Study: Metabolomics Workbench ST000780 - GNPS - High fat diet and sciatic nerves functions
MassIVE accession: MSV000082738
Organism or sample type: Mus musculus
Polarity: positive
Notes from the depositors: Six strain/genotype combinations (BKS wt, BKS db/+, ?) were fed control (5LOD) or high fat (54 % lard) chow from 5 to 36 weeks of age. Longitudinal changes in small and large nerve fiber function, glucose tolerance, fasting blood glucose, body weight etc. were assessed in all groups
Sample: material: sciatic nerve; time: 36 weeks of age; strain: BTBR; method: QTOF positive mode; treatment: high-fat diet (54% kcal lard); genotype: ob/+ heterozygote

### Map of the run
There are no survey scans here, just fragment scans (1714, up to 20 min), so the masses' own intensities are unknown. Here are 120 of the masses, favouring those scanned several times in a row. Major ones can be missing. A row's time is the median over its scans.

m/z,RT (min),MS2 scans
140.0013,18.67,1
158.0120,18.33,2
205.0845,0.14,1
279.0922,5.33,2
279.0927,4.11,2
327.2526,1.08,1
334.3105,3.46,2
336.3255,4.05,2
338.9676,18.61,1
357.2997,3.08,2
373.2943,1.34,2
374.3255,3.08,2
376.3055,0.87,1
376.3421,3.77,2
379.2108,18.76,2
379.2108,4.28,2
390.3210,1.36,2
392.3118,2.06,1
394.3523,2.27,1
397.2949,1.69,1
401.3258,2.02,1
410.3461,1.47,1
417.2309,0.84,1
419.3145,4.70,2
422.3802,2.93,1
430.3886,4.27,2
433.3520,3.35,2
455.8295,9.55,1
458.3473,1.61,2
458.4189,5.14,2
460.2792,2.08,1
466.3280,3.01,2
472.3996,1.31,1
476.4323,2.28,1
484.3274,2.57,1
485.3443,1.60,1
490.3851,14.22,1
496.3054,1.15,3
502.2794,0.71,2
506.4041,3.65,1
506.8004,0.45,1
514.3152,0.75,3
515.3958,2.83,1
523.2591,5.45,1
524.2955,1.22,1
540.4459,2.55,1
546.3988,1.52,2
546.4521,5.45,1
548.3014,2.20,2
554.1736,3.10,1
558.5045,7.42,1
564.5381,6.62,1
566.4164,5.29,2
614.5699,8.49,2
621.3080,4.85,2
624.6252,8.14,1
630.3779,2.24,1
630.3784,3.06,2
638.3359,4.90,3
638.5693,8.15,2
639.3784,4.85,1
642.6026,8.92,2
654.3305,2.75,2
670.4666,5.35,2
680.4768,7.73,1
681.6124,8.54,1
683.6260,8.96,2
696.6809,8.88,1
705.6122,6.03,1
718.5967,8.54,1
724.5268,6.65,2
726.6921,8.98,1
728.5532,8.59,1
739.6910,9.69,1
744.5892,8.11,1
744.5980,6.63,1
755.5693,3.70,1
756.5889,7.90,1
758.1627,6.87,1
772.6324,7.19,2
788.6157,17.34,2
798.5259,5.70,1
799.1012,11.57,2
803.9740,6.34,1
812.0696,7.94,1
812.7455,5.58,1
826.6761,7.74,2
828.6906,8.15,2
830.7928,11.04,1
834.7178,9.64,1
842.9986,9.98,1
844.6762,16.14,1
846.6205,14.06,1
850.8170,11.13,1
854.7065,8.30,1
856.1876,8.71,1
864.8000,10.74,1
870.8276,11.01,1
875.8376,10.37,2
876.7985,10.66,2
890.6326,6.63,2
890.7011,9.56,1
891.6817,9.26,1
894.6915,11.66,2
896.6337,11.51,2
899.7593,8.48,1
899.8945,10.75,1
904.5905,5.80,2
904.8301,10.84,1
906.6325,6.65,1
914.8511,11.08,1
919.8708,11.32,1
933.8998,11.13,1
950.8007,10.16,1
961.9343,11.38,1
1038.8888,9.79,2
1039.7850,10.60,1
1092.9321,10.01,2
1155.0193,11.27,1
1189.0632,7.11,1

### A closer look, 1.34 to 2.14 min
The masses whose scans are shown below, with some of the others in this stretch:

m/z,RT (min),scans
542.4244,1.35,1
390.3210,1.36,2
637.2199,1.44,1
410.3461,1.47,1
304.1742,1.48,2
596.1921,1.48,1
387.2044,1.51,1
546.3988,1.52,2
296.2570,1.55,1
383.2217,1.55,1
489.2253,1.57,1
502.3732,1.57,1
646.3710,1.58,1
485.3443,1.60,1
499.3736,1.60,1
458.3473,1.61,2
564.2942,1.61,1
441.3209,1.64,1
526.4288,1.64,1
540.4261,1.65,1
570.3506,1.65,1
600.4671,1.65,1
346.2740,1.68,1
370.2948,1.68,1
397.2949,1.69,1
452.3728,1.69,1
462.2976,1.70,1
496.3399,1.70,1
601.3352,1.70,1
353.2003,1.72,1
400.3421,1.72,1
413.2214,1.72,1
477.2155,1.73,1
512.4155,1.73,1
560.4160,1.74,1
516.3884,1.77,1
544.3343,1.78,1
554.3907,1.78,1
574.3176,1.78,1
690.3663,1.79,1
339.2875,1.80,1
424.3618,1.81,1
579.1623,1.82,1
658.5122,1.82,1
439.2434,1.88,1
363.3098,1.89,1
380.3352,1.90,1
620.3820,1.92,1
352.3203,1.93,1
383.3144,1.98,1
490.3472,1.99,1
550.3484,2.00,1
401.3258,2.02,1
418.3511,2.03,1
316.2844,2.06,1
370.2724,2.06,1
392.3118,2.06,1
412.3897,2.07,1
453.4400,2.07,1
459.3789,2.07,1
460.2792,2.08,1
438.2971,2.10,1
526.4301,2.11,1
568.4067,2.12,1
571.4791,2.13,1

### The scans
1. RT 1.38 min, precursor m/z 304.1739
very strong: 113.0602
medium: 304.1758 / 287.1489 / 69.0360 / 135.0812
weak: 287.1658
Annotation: Tentatively C=C(C)C(=O)OCCOCCOCCOC(=O)C(=C)C or a related isomer (C14H22O6, [M+NH4]+). (p = 0.52). Class: Carboxylic acids and derivatives.
Chance of each structure for C14H22O6 [M+NH4]+:
- C=C(C)C(=O)OCCOCCOCCOC(=O)C(=C)C 0.47
- none of these 0.53
Peak assignments:
- 304.1758: C14H26NO6+ precursor
- 287.1489: C14H23O6+ loss of NH3
- 135.0812: C9H11O+
- 113.0602: C6H9O2+

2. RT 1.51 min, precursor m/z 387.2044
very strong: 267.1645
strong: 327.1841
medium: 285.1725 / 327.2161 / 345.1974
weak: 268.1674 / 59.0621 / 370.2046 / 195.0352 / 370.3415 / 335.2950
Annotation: Neutral losses: C2H4O2 to 327.1841. Ranked ion formulas (unconfirmed): C16H37O6P2+ 0.28. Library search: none.

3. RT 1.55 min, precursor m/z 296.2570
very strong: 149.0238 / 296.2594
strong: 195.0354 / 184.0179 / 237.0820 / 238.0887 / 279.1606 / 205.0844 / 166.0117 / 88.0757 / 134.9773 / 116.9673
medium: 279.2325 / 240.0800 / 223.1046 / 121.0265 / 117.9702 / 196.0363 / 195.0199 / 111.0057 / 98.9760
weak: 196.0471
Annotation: Neutral losses: NH3 to 279.2325. Small ions: 88.0757 C4H10NO+. No confident formula. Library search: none.

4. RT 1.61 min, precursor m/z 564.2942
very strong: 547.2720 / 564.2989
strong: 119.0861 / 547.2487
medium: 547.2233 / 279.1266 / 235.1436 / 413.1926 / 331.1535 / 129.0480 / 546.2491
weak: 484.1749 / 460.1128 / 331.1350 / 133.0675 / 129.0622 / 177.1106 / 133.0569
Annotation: Neutral losses: NH3 to 547.2720. Small ions: 119.0861 C9H11+. No confident formula. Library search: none.

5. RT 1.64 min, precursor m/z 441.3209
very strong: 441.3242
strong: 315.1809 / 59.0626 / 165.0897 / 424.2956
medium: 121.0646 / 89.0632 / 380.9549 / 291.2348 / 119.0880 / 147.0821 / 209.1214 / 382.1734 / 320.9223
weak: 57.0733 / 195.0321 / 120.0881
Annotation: Tentative composition C25H45O6+. Another ion of the same compound would help confirm this.

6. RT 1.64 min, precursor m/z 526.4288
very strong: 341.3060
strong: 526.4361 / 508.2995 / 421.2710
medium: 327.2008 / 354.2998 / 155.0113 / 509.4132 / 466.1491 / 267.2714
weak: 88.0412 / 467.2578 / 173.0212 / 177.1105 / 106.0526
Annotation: Tentative composition C27H60NO8+. A better scan would help confirm this. Some main peaks are unassigned, so the spectrum may be mixed.

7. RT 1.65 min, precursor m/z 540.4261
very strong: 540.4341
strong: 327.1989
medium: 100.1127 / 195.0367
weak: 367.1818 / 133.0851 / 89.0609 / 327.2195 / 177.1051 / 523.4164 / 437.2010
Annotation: Small ions: 100.1127 C6H14N+, 89.0609 C4H9O2+. No confident formula. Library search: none.

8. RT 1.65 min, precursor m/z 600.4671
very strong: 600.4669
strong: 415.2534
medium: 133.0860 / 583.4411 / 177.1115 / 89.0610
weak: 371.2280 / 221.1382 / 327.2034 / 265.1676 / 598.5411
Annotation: [M+NH4]+ of C30H62O10; probably Polidocanol, CCCCCCCCCCCCOCCOCCOCCOCCOCCOCCOCCOCCOCCO or a near isomer. (p = 0.85). Class: Organooxygen compounds.
Peak assignments:
- 600.4669: C30H66NO10+ precursor
- 583.4411: C30H63O10+ loss of NH3
- 415.2534: C18H39O10+
- 371.2280: C16H35O9+
- 221.1382: C10H21O5+
- 177.1115: C8H17O4+
- 133.0860: C6H13O3+
- 89.0610: C4H9O2+

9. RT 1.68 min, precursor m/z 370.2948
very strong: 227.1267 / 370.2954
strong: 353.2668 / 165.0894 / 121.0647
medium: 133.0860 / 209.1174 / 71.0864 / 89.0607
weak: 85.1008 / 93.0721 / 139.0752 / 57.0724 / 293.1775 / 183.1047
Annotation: Ion formula C21H40NO4+; adduct and structure open. A better scan would help confirm this.

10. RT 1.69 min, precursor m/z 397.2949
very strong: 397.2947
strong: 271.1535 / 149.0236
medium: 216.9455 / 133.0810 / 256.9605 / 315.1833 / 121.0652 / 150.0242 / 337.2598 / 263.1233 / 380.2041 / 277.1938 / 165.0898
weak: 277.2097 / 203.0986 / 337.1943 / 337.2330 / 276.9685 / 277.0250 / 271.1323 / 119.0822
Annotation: Tentative composition C23H41O5+.

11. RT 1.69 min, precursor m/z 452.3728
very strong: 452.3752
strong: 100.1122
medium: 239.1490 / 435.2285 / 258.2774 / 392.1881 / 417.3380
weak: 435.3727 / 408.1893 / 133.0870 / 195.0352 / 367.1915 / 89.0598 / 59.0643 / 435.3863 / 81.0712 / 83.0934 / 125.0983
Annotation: Neutral losses: H2O + NH3 to 417.3380. Small ions: 133.0870 C6H13O3+, 100.1122 C6H14N+, 89.0598 C4H9O2+, 81.0712 C6H9+. No confident formula. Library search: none.

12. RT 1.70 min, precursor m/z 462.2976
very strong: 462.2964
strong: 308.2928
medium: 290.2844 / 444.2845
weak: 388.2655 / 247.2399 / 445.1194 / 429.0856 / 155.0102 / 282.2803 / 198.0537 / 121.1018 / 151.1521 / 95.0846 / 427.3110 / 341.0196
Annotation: Tentative composition C23H45NO6P+. Another ion of the same compound would help confirm this.

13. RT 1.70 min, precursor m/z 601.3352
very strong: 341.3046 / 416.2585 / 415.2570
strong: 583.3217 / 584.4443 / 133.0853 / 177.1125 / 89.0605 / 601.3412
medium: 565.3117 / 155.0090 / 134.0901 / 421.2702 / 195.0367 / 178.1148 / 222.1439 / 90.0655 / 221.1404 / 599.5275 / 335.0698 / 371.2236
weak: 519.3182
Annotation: A weak lead: LPI 18:0, C27H53O12P, [M+H]+. (p = 0.51).
Peak assignments:
- 601.3412: C27H54O12P+ precursor
- 565.3117: C27H50O10P+ loss of 2 H2O
- 421.2702: C21H42O6P+
- 416.2585: C25H36O5+•
- 341.3046: C21H41O3+
- 221.1404: C10H21O5+
- 177.1125: C8H17O4+
- 133.0853: C6H13O3+
- 89.0605: C4H9O2+

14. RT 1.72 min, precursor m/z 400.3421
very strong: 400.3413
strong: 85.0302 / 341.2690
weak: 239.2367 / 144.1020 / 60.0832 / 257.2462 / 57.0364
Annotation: Ion formula C23H46NO4+; adduct and structure open. A better scan would help confirm this.

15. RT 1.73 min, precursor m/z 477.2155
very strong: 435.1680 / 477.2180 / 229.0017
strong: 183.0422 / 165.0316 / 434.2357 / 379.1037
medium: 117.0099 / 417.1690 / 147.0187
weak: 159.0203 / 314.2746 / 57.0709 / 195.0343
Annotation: Ranked ion formulas (unconfirmed): C20H40NaO7P2+ 0.12. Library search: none.

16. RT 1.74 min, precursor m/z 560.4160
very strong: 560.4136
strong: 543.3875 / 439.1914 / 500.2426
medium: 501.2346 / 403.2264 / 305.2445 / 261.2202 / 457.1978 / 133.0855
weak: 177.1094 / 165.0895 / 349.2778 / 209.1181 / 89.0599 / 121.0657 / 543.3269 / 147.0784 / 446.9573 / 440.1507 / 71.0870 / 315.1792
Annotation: Tentative composition C30H58NO8+. A better scan would help confirm this.

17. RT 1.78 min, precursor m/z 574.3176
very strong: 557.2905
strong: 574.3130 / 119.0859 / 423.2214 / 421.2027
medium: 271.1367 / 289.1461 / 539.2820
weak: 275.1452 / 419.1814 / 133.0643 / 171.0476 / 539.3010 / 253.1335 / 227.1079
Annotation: Small ions: 119.0859 C9H11+. No confident formula. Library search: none.

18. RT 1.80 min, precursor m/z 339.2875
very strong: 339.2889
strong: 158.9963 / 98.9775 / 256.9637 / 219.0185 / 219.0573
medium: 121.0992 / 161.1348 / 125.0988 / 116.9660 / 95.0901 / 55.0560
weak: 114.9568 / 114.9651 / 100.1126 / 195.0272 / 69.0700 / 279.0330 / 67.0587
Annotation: Small ions: 100.1126 C6H14N+, 69.0700 C5H9+. No confident formula. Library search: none.

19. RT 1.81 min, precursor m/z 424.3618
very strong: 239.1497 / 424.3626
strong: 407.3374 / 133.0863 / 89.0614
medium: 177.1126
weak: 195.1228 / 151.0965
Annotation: [M+NH4]+ of C22H46O6; probably Laureth-5, CCCCCCCCCCCCOCCOCCOCCOCCOCCO or a near isomer. (p = 0.78). Class: Organooxygen compounds.
Peak assignments:
- 424.3626: C22H50NO6+ precursor
- 407.3374: C22H47O6+ loss of NH3
- 239.1497: C10H23O6+

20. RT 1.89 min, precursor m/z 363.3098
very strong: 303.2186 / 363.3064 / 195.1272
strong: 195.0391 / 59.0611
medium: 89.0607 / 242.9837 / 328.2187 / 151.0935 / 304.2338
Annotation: Small ions: 89.0607 C4H9O2+, 59.0611 C2H7N2+. No confident formula. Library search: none.

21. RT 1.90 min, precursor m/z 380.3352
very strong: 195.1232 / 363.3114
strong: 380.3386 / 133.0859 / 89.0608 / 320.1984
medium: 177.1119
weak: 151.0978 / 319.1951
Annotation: [M+NH4]+ of C20H42O5; probably 3,6,9,12-Tetraoxatetracosan-1-ol, CCCCCCCCCCCCOCCOCCOCCOCCO or a near isomer. (p = 0.79).
Peak assignments:
- 380.3386: C20H46NO5+ precursor
- 363.3114: C20H43O5+ loss of NH3
- 195.1232: C8H19O5+

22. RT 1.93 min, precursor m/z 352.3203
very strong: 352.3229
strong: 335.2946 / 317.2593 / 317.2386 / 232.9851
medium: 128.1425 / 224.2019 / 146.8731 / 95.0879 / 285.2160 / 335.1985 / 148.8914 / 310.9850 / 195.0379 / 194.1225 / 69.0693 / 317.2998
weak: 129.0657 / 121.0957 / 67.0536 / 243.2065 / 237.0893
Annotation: Tentative composition C22H42NO2+.

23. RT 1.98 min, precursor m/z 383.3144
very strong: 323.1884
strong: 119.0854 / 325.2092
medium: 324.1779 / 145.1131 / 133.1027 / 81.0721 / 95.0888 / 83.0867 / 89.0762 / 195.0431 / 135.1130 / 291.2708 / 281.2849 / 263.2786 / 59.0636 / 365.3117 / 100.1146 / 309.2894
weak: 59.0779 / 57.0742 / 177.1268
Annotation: Small ions: 135.1130 C5H15N2O2+, 119.0854 C9H11+, 83.0867 C6H11+. No confident formula. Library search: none.

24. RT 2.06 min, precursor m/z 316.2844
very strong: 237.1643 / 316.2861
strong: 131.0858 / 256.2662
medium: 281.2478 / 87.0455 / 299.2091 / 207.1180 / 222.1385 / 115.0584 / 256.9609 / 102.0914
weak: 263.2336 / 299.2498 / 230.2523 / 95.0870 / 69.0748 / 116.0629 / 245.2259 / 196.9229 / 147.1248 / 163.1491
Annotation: Neutral losses: H2O + NH3 to 281.2478, C2H4O2 to 256.2662. No confident formula. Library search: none.

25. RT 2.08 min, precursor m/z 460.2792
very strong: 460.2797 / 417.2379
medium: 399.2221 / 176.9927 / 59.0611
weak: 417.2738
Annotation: A weak lead: LPE O-16:1, C21H44NO6P, [M+Na]+. (p = 0.53).
Peak assignments:
- 460.2797: C21H44NNaO6P+ precursor
- 417.2379: C19H39NaO6P+ loss of C2H5N
- 176.9927: C3H7NaO5P+

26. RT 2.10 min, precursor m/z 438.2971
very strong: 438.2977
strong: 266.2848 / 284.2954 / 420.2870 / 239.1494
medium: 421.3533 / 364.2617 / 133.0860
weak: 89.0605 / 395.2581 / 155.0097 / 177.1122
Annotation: Comes out with scan 25, and together they fit one molecule, C21H44NO6P, as [M+Na]+ there and [M+H]+ here. C21H44NO6P, [M+H]+: LPE O-16:1 or an isomer (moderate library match).
Peak assignments:
- 438.2977: C21H45NO6P+ precursor
- 420.2870: C21H43NO5P+ loss of H2O
- 364.2617: C18H39NO4P+ loss of C3H6O2
- 284.2954: C18H38NO+
- 266.2848: C18H36N+

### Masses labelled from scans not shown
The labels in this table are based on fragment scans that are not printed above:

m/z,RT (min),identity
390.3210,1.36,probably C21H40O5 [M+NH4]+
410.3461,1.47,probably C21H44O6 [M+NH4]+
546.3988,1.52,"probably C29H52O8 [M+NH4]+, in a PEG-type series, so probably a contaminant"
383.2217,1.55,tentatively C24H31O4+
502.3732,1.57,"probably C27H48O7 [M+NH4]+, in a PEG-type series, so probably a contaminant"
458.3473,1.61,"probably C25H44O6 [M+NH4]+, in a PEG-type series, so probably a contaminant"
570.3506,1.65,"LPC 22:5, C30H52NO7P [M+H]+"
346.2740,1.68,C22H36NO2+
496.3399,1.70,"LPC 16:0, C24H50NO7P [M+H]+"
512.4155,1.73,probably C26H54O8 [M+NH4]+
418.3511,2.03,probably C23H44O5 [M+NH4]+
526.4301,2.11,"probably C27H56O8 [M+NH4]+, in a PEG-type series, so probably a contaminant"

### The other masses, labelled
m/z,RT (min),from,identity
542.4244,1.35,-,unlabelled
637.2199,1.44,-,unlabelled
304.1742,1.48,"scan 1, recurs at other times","tentatively C=C(C)C(=O)OCCOCCOCCOC(=O)C(=C)C or an isomer, C14H22O6 [M+NH4]+, usually a lab contaminant (perhaps background, or a peak's tail)"
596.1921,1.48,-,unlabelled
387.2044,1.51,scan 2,unlabelled
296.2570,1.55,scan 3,unlabelled
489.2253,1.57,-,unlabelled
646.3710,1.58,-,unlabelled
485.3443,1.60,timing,"probably [M+H]+ of the molecule that gives 502.3732 (C27H48O7), in a PEG-type series, so probably a contaminant"
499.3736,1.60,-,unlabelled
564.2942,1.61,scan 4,unlabelled
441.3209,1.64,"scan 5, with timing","probably [M+H]+ of the molecule that gives 458.3473 (C25H44O6), in a PEG-type series, so probably a contaminant"
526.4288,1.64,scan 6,"tentatively C27H60NO8+ (the spectrum may be mixed), in a PEG-type series, so probably a contaminant"
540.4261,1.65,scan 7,unlabelled
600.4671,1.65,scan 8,"likely Polidocanol or an isomer, C30H62O10 [M+NH4]+, usually a lab contaminant"
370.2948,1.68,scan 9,"probably C21H40NO4+, in a PEG-type series, so probably a contaminant"
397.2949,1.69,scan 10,tentatively C23H41O5+
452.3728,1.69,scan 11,unlabelled
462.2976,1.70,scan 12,tentatively C23H45NO6P+
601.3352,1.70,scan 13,"tentatively LPI 18:0, C27H53O12P [M+H]+"
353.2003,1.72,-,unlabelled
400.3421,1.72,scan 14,probably C23H46NO4+
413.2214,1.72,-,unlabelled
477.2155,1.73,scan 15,unlabelled
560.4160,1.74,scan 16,tentatively C30H58NO8+
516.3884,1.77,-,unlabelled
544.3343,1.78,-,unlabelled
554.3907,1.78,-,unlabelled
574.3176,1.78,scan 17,unlabelled
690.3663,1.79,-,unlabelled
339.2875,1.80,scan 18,unlabelled
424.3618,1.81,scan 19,"likely Laureth-5 or an isomer, C22H46O6 [M+NH4]+, usually a lab contaminant"
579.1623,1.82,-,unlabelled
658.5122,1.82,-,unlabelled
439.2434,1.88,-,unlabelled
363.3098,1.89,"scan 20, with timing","probably [M+H]+ of the molecule that gives 380.3352 (likely 3,6,9,12-Tetraoxatetracosan-1-ol or an isomer), usually a lab contaminant"
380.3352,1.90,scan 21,"likely 3,6,9,12-Tetraoxatetracosan-1-ol or an isomer, C20H42O5 [M+NH4]+, usually a lab contaminant"
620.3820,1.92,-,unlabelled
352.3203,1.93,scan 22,tentatively C22H42NO2+
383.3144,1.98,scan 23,unlabelled
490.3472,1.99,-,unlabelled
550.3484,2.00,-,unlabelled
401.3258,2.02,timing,probably [M+H]+ of the molecule that gives 418.3511 (C23H44O5)
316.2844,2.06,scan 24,unlabelled
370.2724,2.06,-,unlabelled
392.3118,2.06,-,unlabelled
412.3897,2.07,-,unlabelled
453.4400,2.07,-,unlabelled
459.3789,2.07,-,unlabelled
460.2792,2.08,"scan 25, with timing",probably [M+Na]+ of the molecule that gives 438.2971 (tentatively LPE O-16:1 or an isomer)
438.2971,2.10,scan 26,"tentatively LPE O-16:1 or an isomer, C21H44NO6P [M+H]+"
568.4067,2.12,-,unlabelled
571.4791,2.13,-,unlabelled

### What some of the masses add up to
- At 1.57 min, 2 masses probably come from one molecule, C27H48O7, in a PEG-type series, so probably a contaminant: 502.3732 [M+NH4]+ and 485.3443 [M+H]+.
- At 1.61 min, 2 masses probably come from one molecule, C25H44O6, in a PEG-type series, so probably a contaminant: 458.3473 [M+NH4]+ and 441.3209 [M+H]+.
- At 1.90 min, 2 masses probably come from one molecule, likely 3,6,9,12-Tetraoxatetracosan-1-ol or an isomer (C20H42O5), usually a lab contaminant: 380.3352 [M+NH4]+ and 363.3098 [M+H]+.
- At 2.03 min, 2 masses probably come from one molecule, C23H44O5: 418.3511 [M+NH4]+ and 401.3258 [M+H]+.
- At 2.10 min, 2 masses probably come from one molecule, tentatively LPE O-16:1 or an isomer (C21H44NO6P): 438.2971 [M+H]+ and 460.2792 [M+Na]+.